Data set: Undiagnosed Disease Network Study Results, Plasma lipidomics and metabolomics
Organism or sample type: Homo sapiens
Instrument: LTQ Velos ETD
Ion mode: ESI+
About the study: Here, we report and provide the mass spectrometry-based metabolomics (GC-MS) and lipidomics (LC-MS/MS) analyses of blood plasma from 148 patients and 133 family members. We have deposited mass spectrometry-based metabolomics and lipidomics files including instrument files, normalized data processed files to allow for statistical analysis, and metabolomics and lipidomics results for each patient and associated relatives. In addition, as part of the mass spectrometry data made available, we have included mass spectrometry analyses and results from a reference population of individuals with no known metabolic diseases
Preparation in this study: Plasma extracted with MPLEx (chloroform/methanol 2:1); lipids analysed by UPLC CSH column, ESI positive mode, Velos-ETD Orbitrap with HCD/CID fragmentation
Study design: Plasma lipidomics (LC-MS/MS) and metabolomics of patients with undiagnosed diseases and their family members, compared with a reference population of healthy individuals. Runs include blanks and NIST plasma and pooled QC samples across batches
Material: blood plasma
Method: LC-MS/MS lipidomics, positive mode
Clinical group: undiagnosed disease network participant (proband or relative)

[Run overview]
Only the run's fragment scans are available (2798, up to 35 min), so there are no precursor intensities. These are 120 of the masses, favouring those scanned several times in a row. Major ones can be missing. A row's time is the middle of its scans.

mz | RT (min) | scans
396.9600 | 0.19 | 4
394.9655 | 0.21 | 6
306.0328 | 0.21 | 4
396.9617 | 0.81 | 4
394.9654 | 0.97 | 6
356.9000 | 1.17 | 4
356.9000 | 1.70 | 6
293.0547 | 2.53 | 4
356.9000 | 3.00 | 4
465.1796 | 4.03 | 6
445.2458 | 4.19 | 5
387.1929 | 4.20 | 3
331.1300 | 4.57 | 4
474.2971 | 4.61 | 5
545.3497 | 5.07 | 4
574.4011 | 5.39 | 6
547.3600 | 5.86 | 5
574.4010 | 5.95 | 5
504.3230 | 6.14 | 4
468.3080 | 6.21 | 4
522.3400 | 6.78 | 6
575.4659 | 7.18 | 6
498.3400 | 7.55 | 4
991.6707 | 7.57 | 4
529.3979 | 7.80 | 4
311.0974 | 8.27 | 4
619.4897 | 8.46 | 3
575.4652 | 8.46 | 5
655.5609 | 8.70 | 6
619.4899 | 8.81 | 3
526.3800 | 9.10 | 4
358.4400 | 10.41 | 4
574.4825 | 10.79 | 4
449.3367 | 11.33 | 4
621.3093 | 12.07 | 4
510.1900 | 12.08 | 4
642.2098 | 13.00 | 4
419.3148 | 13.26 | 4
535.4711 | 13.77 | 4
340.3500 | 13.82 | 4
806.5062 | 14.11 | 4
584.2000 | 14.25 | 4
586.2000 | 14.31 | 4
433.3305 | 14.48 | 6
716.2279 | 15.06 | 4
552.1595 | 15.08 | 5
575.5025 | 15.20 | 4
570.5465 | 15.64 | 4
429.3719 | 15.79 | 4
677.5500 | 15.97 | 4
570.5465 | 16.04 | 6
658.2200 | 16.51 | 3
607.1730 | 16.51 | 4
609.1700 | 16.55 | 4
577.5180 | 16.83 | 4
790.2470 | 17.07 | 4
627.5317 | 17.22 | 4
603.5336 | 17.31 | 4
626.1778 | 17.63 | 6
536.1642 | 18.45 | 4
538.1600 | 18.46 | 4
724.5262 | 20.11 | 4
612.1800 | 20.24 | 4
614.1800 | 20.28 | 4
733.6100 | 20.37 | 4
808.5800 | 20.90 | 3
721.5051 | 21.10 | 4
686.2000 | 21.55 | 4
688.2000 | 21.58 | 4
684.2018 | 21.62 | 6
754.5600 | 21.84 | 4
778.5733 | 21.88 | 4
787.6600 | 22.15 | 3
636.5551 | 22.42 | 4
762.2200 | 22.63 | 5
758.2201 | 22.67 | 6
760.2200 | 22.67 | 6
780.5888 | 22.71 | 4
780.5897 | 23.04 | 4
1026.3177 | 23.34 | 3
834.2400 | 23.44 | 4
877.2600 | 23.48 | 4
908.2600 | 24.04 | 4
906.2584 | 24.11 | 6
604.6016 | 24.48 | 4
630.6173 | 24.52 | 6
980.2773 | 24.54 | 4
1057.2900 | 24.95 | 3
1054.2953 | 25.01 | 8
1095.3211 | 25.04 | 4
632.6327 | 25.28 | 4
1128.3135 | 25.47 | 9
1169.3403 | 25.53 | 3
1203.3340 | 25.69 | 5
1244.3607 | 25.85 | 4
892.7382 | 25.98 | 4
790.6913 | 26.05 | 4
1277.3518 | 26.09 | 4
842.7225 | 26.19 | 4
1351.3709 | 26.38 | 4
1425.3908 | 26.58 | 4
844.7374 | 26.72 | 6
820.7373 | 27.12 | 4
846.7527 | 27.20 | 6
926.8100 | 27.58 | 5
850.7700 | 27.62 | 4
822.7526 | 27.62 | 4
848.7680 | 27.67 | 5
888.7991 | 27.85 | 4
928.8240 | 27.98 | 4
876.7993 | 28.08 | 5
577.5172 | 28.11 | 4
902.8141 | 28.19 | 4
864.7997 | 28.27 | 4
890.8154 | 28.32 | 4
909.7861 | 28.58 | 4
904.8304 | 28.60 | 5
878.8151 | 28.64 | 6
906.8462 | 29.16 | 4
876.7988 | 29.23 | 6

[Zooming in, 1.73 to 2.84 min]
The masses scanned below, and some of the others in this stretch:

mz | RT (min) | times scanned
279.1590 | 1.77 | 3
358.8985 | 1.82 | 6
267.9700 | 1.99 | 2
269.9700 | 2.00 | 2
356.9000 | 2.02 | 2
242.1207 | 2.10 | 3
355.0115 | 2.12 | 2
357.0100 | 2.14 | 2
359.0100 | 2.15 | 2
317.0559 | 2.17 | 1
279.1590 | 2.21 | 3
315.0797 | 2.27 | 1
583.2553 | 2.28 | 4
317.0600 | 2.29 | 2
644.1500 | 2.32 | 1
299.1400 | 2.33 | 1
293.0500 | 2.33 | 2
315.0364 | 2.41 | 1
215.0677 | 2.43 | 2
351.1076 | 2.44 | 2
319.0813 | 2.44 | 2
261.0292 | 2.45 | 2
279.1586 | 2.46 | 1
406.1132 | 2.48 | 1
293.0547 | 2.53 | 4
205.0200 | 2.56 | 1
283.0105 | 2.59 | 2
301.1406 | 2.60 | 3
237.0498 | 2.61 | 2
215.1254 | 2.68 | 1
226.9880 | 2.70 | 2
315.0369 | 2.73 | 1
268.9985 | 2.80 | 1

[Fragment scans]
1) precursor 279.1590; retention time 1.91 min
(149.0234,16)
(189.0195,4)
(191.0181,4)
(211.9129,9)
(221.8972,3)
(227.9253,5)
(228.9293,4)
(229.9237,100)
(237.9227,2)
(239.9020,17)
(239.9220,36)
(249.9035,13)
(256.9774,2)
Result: Ion formula probably C16H23O4+. Much of the strong signal is not assigned to this ion.

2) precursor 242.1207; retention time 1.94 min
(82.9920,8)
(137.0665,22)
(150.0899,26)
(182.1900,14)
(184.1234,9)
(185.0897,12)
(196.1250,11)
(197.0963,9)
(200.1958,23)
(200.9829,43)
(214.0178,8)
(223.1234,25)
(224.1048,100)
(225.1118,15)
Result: Ion formula probably C12H20NO2S+. A better scan would help confirm this. Much of the strong signal is not assigned to this ion.

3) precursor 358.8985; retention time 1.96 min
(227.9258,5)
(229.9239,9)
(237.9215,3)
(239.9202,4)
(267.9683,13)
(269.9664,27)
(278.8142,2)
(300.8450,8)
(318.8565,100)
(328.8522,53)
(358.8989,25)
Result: Reads as inorganic or metal-containing ion.

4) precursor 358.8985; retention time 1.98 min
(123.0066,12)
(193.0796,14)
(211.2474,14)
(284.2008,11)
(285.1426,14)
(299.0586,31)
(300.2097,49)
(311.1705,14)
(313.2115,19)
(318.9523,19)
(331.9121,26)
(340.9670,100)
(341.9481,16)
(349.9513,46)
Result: Reads as inorganic or metal-containing ion. A better scan would help confirm this.

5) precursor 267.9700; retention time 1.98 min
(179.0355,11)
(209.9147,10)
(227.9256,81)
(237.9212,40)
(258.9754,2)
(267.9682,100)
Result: Reads as inorganic or metal-containing ion.

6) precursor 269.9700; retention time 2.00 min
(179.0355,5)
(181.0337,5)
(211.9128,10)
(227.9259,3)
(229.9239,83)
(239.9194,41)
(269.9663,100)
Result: Reads as inorganic or metal-containing ion.

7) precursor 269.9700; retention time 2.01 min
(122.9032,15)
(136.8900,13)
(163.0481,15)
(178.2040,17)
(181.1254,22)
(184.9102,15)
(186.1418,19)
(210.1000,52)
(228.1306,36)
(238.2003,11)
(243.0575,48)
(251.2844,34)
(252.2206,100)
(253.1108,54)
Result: Reads as inorganic or metal-containing ion. A better scan would help confirm this.

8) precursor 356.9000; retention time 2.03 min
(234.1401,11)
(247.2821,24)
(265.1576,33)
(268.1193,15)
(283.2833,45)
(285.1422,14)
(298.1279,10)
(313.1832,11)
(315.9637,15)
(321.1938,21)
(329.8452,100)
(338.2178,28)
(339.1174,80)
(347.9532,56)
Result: Reads as inorganic or metal-containing ion. A better scan would help confirm this.

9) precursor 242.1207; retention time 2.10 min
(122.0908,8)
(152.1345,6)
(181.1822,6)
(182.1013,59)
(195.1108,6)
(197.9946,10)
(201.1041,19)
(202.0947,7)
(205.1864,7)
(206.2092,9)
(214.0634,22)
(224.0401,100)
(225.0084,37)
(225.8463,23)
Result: Ion formula probably C12H20NO2S+. A better scan would help confirm this. Much of the strong signal is not assigned to this ion.

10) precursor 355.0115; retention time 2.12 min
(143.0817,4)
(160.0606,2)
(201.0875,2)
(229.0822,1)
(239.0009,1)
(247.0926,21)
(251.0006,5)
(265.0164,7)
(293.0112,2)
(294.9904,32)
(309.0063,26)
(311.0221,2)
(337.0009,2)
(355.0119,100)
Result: Mass differences fit CH2O2 to 309.0063, C2H4O2 to 294.9904. By mass alone: 143.0817 C6H11N2O2+. Formula: undetermined. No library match.

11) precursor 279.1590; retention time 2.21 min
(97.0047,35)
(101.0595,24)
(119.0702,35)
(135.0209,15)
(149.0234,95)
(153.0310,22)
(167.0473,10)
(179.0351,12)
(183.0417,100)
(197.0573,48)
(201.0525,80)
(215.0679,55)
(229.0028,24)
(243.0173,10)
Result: Ion formula probably C16H23O4+. A better scan would help confirm this. Much of the strong signal is not assigned to this ion.

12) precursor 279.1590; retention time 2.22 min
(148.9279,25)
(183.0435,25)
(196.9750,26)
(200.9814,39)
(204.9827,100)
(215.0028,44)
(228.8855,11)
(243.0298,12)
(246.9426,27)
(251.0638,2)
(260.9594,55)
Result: Ion formula probably C16H23O4+. A better scan would help confirm this. Much of the strong signal is not assigned to this ion.

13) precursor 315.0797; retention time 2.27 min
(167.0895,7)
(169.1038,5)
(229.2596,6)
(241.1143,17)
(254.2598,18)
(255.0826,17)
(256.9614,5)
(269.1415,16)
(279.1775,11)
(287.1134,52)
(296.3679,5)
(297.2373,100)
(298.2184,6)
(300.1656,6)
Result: Ion formula C10H16N2NaO8+; adduct and structure open. This ion alone may not settle the call. Much of the strong signal is not assigned to this ion.

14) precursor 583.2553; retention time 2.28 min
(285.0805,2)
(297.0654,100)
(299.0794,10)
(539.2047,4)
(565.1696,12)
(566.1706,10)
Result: Ion formula probably C33H35N4O6+. A better scan would help confirm this.
Peak formulas, by exact mass: 299.0794: C16H13NO5+•

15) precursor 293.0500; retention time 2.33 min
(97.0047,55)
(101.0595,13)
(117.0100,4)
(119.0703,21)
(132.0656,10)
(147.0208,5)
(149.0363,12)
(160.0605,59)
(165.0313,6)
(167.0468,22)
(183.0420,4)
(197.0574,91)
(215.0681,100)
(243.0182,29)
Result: By mass alone: 119.0703 C5H11O3+, 101.0595 C5H9O2+. Formula: undetermined. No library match.

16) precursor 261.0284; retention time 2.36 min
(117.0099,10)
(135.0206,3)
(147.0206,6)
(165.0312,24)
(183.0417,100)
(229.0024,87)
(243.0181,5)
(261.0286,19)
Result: Reads as metal adduct ion.

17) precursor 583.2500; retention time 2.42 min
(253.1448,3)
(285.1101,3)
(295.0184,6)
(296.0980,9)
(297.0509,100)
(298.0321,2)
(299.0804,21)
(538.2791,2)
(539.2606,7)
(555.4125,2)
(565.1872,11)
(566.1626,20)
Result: Ion formula probably C30H40NaO10+. A better scan would help confirm this.
Peak formulas, by exact mass: 539.2606: C29H40NaO8+

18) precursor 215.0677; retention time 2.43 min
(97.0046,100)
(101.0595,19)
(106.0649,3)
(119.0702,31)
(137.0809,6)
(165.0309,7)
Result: Ion formula probably C6H16O6P+. Likely class: Organic phosphonic acids and derivatives.
Peak formulas, by exact mass: 97.0046: CH6O3P+; 101.0595: C5H9O2+; 119.0702: C5H11O3+; 165.0309: C5H10O4P+

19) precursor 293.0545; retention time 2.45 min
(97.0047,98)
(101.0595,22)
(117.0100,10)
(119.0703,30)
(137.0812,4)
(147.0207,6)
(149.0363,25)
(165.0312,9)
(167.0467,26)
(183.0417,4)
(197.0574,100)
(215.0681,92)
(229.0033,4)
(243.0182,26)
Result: Reads as inorganic or metal-containing ion. A better scan would help confirm this.

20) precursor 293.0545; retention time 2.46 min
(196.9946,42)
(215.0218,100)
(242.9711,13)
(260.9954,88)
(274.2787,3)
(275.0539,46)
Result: Reads as inorganic or metal-containing ion. A better scan would help confirm this.

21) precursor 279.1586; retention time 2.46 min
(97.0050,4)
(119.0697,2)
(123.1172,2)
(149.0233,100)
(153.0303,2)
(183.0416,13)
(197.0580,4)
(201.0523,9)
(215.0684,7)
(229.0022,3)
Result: Ion C16H23O4+, likely [M+H]+ of C16H22O4; structure open. Likely class: Benzene and substituted derivatives.
Candidates for C16H22O4 [M+H]+, with the chance of each: Dibutyl phthalate, CCCCOC(=O)c1ccccc1C(=O)OCCCC, p=0.23; Diisobutyl phthalate, CC(C)COC(=O)c1ccccc1C(=O)OCC(C)C, p=0.07; Octyl hydrogen phthalate, CCCCCCCCOC(=O)c1ccccc1C(=O)O, p=0.05; something else, p=0.65
Peak formulas, by exact mass: 149.0233: C8H5O3+

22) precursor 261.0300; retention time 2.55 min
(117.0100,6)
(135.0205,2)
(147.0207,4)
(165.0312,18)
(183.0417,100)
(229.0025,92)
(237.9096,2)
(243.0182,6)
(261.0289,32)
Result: Reads as metal adduct ion.

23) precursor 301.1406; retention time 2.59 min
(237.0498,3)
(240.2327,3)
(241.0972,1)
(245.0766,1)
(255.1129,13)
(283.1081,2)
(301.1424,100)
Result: Ion formula C16H22NaO4+; adduct and structure open. This ion alone may not settle the call.

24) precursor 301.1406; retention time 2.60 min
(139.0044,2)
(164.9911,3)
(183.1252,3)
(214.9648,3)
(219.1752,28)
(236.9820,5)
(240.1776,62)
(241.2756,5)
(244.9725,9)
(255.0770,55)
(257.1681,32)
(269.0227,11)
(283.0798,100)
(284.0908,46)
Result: Ion formula probably C16H22NaO4+. Much of the strong signal is not assigned to this ion.

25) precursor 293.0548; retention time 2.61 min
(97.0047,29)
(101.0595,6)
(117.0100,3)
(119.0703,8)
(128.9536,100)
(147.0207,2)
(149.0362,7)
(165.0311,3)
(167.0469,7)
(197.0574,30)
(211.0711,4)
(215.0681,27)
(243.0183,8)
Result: Reads as inorganic or metal-containing ion. A better scan would help confirm this.

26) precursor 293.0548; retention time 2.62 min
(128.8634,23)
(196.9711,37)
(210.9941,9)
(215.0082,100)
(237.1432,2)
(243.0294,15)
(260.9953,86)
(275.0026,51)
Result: Reads as inorganic or metal-containing ion. A better scan would help confirm this.

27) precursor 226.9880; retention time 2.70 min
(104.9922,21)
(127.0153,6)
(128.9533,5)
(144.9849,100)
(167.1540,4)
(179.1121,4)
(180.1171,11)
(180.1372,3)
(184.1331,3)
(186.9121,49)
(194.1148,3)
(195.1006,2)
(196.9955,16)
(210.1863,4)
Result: Reads as salt cluster ion (C4H7O5Na4+). A better scan would help confirm this.

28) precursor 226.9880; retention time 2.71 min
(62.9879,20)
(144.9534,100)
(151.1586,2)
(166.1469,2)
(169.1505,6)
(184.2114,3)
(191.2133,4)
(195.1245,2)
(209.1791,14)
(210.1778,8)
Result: Reads as salt cluster ion (C4H7O5Na4+). A better scan would help confirm this.

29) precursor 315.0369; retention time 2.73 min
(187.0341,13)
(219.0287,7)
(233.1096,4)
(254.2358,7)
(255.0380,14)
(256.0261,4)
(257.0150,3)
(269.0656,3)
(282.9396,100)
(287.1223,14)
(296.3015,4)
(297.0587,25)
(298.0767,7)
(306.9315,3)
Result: Reads as inorganic or metal-containing ion. A better scan would help confirm this.

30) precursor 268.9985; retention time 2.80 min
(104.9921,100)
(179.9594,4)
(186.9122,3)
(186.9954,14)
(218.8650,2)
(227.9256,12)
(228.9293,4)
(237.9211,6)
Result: Reads as salt cluster ion (C6H9O6Na4+).

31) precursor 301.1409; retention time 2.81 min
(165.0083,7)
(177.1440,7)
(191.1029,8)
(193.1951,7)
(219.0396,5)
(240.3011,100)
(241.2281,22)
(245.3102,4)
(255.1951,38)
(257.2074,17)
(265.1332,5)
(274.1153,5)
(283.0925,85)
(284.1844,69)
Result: Ion formula probably C16H22NaO4+. A better scan would help confirm this. Much of the strong signal is not assigned to this ion.

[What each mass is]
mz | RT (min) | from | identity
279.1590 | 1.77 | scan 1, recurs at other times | tentatively C16H23O4+ (the spectrum may be mixed) (perhaps background, or a peak's tail)
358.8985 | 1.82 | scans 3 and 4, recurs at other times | probably an inorganic or metal-containing ion (perhaps background, or a peak's tail)
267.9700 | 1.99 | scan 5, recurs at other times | probably an inorganic or metal-containing ion (perhaps background, or a peak's tail)
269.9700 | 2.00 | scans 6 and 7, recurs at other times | probably an inorganic or metal-containing ion (perhaps background, or a peak's tail)
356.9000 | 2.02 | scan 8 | probably an inorganic or metal-containing ion
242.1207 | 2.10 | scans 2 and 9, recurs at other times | tentatively C12H20NO2S+ (the spectrum may be mixed) (perhaps background, or a peak's tail)
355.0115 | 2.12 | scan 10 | unlabelled
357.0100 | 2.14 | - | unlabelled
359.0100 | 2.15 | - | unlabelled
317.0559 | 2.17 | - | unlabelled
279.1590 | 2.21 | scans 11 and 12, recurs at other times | tentatively C16H23O4+ (the spectrum may be mixed) (perhaps background, or a peak's tail)
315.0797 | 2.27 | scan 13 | probably C10H16N2NaO8+ (the spectrum may be mixed)
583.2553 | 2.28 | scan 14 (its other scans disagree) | tentatively C33H35N4O6+
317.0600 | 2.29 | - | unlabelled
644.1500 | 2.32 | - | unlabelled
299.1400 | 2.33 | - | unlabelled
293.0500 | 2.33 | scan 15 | unlabelled
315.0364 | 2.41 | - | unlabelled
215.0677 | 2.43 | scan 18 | tentatively C6H16O6P+
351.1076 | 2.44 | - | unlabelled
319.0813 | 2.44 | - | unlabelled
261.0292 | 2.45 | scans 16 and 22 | probably a metal adduct ion
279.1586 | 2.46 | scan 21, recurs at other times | probably C16H22O4 [M+H]+ (perhaps background, or a peak's tail)
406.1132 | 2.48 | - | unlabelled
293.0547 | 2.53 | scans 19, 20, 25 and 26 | probably an inorganic or metal-containing ion
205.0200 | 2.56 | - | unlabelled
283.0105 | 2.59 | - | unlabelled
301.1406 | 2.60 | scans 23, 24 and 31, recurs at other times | probably C16H22NaO4+ (perhaps background, or a peak's tail)
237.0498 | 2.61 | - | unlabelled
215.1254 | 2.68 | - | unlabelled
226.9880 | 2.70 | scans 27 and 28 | probably a salt cluster ion
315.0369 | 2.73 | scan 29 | probably an inorganic or metal-containing ion
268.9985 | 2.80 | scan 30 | probably a salt cluster ion